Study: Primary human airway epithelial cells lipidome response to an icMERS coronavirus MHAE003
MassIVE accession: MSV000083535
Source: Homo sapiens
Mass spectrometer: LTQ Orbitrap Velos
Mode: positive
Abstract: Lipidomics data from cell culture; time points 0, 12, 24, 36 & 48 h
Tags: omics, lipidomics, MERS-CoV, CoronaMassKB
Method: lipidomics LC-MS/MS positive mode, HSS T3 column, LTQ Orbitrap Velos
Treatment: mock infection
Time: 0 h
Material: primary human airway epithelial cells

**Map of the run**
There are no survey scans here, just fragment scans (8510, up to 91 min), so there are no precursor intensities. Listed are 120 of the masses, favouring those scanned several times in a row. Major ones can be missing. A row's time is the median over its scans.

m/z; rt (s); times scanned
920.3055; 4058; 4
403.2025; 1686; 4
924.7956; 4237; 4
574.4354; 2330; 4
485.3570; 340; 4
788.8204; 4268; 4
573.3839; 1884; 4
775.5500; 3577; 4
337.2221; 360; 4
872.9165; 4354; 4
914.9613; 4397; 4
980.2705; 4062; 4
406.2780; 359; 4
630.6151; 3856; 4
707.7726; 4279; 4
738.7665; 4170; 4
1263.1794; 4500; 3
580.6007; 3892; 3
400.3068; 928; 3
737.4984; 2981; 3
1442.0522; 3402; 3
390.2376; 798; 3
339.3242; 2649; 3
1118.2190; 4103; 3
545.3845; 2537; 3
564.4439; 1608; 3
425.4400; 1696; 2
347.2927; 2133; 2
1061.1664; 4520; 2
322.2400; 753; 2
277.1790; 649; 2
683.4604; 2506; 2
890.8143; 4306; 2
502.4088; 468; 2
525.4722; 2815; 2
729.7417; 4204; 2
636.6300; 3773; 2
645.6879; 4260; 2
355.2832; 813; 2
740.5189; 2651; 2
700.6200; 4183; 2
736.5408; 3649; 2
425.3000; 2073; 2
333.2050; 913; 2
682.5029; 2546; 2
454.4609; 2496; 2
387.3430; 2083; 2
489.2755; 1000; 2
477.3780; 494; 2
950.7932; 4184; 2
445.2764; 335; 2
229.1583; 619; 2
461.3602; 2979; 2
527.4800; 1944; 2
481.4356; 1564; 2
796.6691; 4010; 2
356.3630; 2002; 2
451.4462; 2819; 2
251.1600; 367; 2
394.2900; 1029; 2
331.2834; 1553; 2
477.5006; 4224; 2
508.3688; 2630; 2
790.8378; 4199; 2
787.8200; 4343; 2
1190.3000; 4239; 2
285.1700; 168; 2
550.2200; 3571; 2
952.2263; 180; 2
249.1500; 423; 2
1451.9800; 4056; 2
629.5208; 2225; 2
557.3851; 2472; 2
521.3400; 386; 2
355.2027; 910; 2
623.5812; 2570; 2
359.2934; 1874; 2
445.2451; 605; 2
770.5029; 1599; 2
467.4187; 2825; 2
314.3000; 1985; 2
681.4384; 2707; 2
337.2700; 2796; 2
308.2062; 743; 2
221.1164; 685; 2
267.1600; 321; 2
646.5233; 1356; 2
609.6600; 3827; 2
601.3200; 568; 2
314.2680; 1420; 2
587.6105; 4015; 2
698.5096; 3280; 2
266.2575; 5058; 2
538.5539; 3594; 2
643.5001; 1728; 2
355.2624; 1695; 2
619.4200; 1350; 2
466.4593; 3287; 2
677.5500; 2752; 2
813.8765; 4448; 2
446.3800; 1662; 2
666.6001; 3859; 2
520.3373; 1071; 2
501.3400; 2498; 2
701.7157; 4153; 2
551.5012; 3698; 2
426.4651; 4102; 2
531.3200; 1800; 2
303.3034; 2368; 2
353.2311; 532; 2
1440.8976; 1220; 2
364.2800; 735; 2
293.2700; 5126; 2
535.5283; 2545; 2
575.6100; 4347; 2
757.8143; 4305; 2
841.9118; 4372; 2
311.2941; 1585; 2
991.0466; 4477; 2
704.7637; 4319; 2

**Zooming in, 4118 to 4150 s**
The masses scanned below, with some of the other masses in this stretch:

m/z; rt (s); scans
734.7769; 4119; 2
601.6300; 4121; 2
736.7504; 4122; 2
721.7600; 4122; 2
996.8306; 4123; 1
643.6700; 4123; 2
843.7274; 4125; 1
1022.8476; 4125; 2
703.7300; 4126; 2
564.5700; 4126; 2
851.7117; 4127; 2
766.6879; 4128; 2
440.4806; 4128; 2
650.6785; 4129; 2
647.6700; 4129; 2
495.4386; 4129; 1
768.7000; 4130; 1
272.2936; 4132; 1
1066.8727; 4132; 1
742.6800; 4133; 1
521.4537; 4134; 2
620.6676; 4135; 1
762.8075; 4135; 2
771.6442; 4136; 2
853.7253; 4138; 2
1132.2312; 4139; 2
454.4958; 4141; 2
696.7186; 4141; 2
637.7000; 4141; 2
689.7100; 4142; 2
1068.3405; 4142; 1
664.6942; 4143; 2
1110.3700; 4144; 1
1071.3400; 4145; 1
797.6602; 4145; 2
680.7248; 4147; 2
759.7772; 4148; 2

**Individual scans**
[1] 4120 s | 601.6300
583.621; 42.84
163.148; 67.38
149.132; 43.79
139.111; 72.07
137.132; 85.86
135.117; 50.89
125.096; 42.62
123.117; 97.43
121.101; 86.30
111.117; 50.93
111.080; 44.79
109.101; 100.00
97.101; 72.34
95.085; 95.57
Losses from the precursor: H2O to 583.621. Low-mass fragments fit 163.148 C12H19+, 149.132 C11H17+, 137.132 C10H17+, 135.117 C10H15+, 123.117 C9H15+, 121.101 C9H13+, 111.117 C8H15+, 109.101 C8H13+, 97.101 C7H13+, 95.085 C7H11+. Tentative formulas, best first: C42H81O+, score 0.44.

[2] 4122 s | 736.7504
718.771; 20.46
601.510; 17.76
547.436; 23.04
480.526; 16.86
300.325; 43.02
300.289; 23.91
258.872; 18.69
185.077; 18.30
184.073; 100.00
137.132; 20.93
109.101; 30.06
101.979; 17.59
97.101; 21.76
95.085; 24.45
Low-mass fragments fit 137.132 C10H17+, 109.101 C8H13+, 97.101 C7H13+, 95.085 C7H11+.

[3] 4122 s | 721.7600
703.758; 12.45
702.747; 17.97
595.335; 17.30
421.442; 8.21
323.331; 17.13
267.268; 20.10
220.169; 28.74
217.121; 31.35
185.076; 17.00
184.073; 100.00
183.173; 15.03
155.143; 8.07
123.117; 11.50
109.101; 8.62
Low-mass fragments fit 123.117 C9H15+, 109.101 C8H13+.

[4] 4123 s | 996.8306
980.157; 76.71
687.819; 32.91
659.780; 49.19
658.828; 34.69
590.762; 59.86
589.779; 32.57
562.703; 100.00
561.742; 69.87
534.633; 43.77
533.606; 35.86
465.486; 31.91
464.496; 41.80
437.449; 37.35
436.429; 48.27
Tentative composition C59H115NO8P+. This scan alone may not settle the call.

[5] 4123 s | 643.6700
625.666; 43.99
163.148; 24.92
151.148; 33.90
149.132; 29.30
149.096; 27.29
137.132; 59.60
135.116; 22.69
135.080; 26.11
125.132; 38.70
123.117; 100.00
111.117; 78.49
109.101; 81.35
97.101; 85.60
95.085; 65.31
Low-mass fragments fit 163.148 C12H19+, 151.148 C11H19+, 149.132 C11H17+, 137.132 C10H17+, 135.116 C10H15+, 125.132 C9H17+, 123.117 C9H15+, 111.117 C8H15+, 109.101 C8H13+, 97.101 C7H13+, 95.085 C7H11+. Tentative formulas, best first: C45H87O+, score 0.26.

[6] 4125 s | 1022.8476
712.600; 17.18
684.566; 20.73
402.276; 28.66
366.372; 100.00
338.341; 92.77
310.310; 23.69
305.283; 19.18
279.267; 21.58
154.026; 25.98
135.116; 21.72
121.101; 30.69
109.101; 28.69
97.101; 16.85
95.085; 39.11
Tentative composition C68H112NO5+. Another ion of the same compound would help confirm this. Confidence 0.62.
Assigned peaks:
- 712.600: C49H78NO2+
- 366.372: C24H48NO+
- 338.341: C22H44NO+
- 310.310: C20H40NO+
- 305.283: C21H37O+
- 279.267: C19H35O+
- 154.026: C7H6O4+•
- 135.116: C10H15+
- 121.101: C9H13+
- 109.101: C8H13+
- 97.101: C7H13+
- 95.085: C7H11+

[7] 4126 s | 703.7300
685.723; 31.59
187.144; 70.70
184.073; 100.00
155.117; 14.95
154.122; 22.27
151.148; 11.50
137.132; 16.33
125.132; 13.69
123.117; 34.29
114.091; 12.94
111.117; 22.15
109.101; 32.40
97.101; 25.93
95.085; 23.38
Losses from the precursor: H2O to 685.723. Low-mass fragments fit 151.148 C11H19+, 137.132 C10H17+, 125.132 C9H17+, 123.117 C9H15+, 111.117 C8H15+, 109.101 C8H13+, 97.101 C7H13+, 95.085 C7H11+.

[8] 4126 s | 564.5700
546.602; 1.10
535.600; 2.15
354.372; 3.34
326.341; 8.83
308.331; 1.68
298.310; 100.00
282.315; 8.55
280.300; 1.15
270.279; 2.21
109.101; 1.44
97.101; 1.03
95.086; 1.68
The ion is C37H74NO2+. Confidence 0.98.
Assigned peaks:
- 326.341: C21H44NO+
- 298.310: C19H40NO+
- 282.315: C19H40N+

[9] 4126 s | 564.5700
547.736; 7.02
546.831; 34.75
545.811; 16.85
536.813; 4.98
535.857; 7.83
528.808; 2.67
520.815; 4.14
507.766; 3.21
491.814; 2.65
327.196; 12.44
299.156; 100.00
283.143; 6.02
Tentative composition C37H74NO2+. This scan alone may not settle the call.

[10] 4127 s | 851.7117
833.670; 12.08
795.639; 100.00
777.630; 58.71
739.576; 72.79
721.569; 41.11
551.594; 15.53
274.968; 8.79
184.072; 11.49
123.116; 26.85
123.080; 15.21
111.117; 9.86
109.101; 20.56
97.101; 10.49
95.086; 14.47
Low-mass fragments fit 123.116 C9H15+, 111.117 C8H15+, 109.101 C8H13+, 97.101 C7H13+, 95.086 C7H11+.

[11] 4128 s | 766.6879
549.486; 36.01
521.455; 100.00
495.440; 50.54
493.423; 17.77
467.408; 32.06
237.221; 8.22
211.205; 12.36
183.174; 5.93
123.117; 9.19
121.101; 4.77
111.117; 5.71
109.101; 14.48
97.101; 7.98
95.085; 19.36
[M+NH4]+ of TG 44:1, C47H88O6 (rule-based lipid annotation).
Assigned peaks:
- 549.486: C35H65O4+
- 521.455: C33H61O4+
- 495.440: C31H59O4+
- 493.423: C31H57O4+
- 467.408: C29H55O4+
- 237.221: C16H29O+
- 211.205: C14H27O+
- 183.174: C12H23O+
- 123.117: C9H15+
- 121.101: C9H13+
- 111.117: C8H15+
- 109.101: C8H13+
- 97.101: C7H13+
- 95.085: C7H11+

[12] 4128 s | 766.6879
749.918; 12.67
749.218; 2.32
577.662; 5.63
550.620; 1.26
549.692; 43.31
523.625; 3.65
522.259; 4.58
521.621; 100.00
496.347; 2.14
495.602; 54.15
Tentative composition C47H92NO6+.

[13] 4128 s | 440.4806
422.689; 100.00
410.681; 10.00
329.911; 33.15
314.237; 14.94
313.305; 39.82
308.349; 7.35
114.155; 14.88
Tentative composition C29H62NO+. Some main peaks are unassigned, so the spectrum may be mixed.

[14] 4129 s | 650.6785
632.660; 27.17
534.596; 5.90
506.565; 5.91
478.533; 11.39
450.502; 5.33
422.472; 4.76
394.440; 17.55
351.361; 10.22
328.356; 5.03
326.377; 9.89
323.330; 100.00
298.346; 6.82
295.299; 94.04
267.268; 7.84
Tentative composition C43H88NO2+. Confidence 0.68.
Assigned peaks:
- 534.596: C37H76N+
- 506.565: C35H72N+
- 478.533: C33H68N+
- 450.502: C31H64N+
- 422.472: C29H60N+
- 394.440: C27H56N+
- 351.361: C24H47O+
- 328.356: C21H46NO+
- 326.377: C22H48N+
- 323.330: C22H43O+
- 298.346: C20H44N+
- 295.299: C20H39O+
- 267.268: C18H35O+

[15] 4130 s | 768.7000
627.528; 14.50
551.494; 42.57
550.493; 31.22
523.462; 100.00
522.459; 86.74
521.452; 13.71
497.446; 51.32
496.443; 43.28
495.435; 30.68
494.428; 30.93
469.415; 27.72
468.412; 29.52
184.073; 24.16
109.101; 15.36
Low-mass fragments fit 109.101 C8H13+.

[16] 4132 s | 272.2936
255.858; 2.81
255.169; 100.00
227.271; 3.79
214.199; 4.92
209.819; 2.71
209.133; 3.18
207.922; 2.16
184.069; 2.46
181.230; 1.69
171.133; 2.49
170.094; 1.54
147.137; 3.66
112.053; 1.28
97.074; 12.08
Tentative composition C17H38NO+. This scan alone may not settle the call. Some main peaks are unassigned, so the spectrum may be mixed.

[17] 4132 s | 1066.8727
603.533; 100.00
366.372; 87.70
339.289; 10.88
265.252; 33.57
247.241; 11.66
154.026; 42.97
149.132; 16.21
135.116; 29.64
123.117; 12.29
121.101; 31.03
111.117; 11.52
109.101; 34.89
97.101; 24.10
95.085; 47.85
Low-mass fragments fit 149.132 C11H17+, 135.116 C10H15+, 123.117 C9H15+, 121.101 C9H13+, 111.117 C8H15+, 109.101 C8H13+, 97.101 C7H13+, 95.085 C7H11+.

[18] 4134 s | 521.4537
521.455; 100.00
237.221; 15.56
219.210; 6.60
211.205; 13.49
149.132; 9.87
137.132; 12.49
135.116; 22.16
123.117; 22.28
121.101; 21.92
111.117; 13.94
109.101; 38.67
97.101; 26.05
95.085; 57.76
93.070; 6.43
The ion is C33H61O4+. Confidence 1.00. Likely class: Glycerolipids.
Assigned peaks:
- 521.455: C33H61O4+ precursor
- 237.221: C16H29O+
- 219.210: C16H27+
- 211.205: C14H27O+
- 149.132: C11H17+
- 137.132: C10H17+
- 135.116: C10H15+
- 123.117: C9H15+
- 121.101: C9H13+
- 111.117: C8H15+
- 109.101: C8H13+
- 97.101: C7H13+
- 95.085: C7H11+
- 93.070: C7H9+

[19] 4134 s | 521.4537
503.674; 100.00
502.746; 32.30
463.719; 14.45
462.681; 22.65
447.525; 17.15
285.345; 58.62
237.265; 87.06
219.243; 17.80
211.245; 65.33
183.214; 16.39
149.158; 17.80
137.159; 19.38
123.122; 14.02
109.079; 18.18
The ion is C33H61O4+. This scan alone may not settle the call.

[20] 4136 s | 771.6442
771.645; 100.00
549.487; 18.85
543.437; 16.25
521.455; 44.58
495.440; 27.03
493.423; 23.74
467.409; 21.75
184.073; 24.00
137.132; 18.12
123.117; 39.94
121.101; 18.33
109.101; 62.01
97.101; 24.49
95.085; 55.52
Low-mass fragments fit 137.132 C10H17+, 123.117 C9H15+, 121.101 C9H13+, 109.101 C8H13+, 97.101 C7H13+, 95.085 C7H11+.

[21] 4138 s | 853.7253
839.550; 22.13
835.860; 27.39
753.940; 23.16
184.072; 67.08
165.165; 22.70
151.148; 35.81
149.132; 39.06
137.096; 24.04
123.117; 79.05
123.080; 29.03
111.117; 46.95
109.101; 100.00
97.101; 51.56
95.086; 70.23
Low-mass fragments fit 151.148 C11H19+, 149.132 C11H17+, 123.117 C9H15+, 111.117 C8H15+, 109.101 C8H13+, 97.101 C7H13+, 95.086 C7H11+.

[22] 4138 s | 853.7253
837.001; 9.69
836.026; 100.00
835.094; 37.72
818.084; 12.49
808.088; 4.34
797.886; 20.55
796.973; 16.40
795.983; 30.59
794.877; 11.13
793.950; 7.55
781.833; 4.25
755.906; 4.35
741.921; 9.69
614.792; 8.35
Tentative composition C55H97O6+. This scan alone may not settle the call.

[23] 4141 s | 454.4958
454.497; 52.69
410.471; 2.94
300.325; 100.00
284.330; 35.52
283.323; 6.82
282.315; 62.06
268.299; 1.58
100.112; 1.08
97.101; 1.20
C30H64NO+; most likely C30H64NO as [M]+. No structure assigned. Confidence 0.78.
Assigned peaks:
- 454.497: C30H64NO+ precursor
- 300.325: C19H42NO+
- 284.330: C19H42N+
- 282.315: C19H40N+

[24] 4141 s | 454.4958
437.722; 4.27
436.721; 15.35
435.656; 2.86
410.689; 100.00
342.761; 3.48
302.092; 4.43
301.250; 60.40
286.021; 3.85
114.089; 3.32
The ion is C30H64NO+. This scan alone may not settle the call.

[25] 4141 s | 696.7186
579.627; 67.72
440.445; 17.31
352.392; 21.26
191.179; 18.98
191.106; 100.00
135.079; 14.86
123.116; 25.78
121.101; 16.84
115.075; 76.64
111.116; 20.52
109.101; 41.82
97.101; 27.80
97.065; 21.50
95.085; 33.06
Tentative composition C45H94NO3+. Another ion of the same compound would help confirm this. Confidence 0.54.
Assigned peaks:
- 440.445: C28H58NO2+
- 352.392: C24H50N+
- 191.179: C14H23+
- 123.116: C9H15+
- 121.101: C9H13+
- 115.075: C6H11O2+
- 111.116: C8H15+
- 109.101: C8H13+
- 97.101: C7H13+
- 97.065: C6H9O+
- 95.085: C7H11+

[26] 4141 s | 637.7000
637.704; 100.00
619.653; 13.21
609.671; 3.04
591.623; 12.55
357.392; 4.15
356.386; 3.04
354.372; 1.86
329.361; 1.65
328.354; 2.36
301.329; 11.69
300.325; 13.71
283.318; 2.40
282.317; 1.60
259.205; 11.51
Losses from the precursor: C2H4 to 609.671.

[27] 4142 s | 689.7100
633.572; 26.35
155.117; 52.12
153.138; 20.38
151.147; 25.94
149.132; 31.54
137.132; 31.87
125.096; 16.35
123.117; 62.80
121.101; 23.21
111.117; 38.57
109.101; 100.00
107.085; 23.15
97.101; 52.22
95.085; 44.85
Low-mass fragments fit 153.138 C9H17N2+, 151.147 C11H19+, 149.132 C11H17+, 137.132 C10H17+, 123.117 C9H15+, 121.101 C9H13+, 111.117 C8H15+, 109.101 C8H13+, 107.085 C8H11+, 97.101 C7H13+, 95.085 C7H11+.

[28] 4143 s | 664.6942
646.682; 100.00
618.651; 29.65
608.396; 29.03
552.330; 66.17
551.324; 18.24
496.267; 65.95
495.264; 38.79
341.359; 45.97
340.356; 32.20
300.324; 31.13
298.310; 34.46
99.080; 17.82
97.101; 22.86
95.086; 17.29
Losses from the precursor: H2O to 646.682, C2H6O to 618.651. Low-mass fragments fit 97.101 C7H13+, 95.086 C7H11+.

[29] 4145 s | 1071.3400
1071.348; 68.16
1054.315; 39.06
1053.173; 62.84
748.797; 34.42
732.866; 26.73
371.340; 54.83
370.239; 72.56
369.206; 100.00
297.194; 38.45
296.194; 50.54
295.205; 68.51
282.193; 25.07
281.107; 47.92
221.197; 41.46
Likely siloxane background ion. This scan alone may not settle the call. Confidence 0.93.

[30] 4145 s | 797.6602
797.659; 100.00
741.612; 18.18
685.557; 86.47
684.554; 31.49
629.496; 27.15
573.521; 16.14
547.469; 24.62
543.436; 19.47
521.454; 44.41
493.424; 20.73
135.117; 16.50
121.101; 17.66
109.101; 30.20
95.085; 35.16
The ion is C49H90NaO6+. Confidence 0.91. Likely class: Glycerolipids.
Assigned peaks:
- 797.659: C49H90NaO6+ precursor
- 135.117: C10H15+
- 121.101: C9H13+
- 109.101: C8H13+
- 95.085: C7H11+

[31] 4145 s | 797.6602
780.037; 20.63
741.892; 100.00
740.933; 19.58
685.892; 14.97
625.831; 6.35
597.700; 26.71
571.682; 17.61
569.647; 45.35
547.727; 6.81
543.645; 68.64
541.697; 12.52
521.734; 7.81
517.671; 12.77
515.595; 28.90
Tentative composition C49H90NaO6+. This scan alone may not settle the call.

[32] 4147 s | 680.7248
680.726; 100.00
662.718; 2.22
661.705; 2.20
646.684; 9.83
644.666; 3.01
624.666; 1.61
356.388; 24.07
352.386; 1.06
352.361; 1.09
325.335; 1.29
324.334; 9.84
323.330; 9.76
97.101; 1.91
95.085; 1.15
Likely inorganic or metal-containing ion. This scan alone may not settle the call. Confidence 0.78.

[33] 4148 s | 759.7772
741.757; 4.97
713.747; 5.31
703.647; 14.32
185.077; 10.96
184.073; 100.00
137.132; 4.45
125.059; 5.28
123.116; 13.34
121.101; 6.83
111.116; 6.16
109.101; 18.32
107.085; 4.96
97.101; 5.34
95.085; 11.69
Low-mass fragments fit 123.116 C9H15+, 121.101 C9H13+, 111.116 C8H15+, 109.101 C8H13+, 97.101 C7H13+, 95.085 C7H11+.

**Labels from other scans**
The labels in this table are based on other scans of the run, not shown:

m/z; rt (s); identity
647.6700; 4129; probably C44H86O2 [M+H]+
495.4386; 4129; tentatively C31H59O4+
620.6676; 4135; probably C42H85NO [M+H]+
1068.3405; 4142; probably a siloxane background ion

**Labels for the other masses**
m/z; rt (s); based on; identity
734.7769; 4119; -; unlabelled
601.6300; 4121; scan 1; unlabelled
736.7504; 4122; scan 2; unlabelled
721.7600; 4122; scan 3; unlabelled
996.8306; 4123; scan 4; tentatively C59H115NO8P+
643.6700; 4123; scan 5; unlabelled
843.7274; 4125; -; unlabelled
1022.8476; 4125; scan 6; tentatively C68H112NO5+
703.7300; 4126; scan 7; unlabelled
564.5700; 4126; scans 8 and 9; C37H74NO2+
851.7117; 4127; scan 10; unlabelled
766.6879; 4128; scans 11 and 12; TG 44:1, C47H88O6 [M+NH4]+
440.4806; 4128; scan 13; tentatively C29H62NO+ (the spectrum may be mixed)
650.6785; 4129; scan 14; tentatively C43H88NO2+
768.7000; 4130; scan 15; unlabelled
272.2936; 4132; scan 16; tentatively C17H38NO+ (the spectrum may be mixed)
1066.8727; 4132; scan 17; unlabelled
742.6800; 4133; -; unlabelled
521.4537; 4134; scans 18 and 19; C33H61O4+
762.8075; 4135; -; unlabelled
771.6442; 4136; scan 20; unlabelled
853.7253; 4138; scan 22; tentatively C55H97O6+
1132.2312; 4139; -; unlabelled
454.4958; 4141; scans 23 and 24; probably C30H64NO [M]+
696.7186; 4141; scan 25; tentatively C45H94NO3+
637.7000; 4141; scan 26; unlabelled
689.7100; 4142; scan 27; unlabelled
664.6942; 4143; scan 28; unlabelled
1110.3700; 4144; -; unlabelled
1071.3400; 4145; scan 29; probably a siloxane background ion
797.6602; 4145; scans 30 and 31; C49H90NaO6+
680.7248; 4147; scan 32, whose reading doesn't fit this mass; unlabelled
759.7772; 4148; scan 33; unlabelled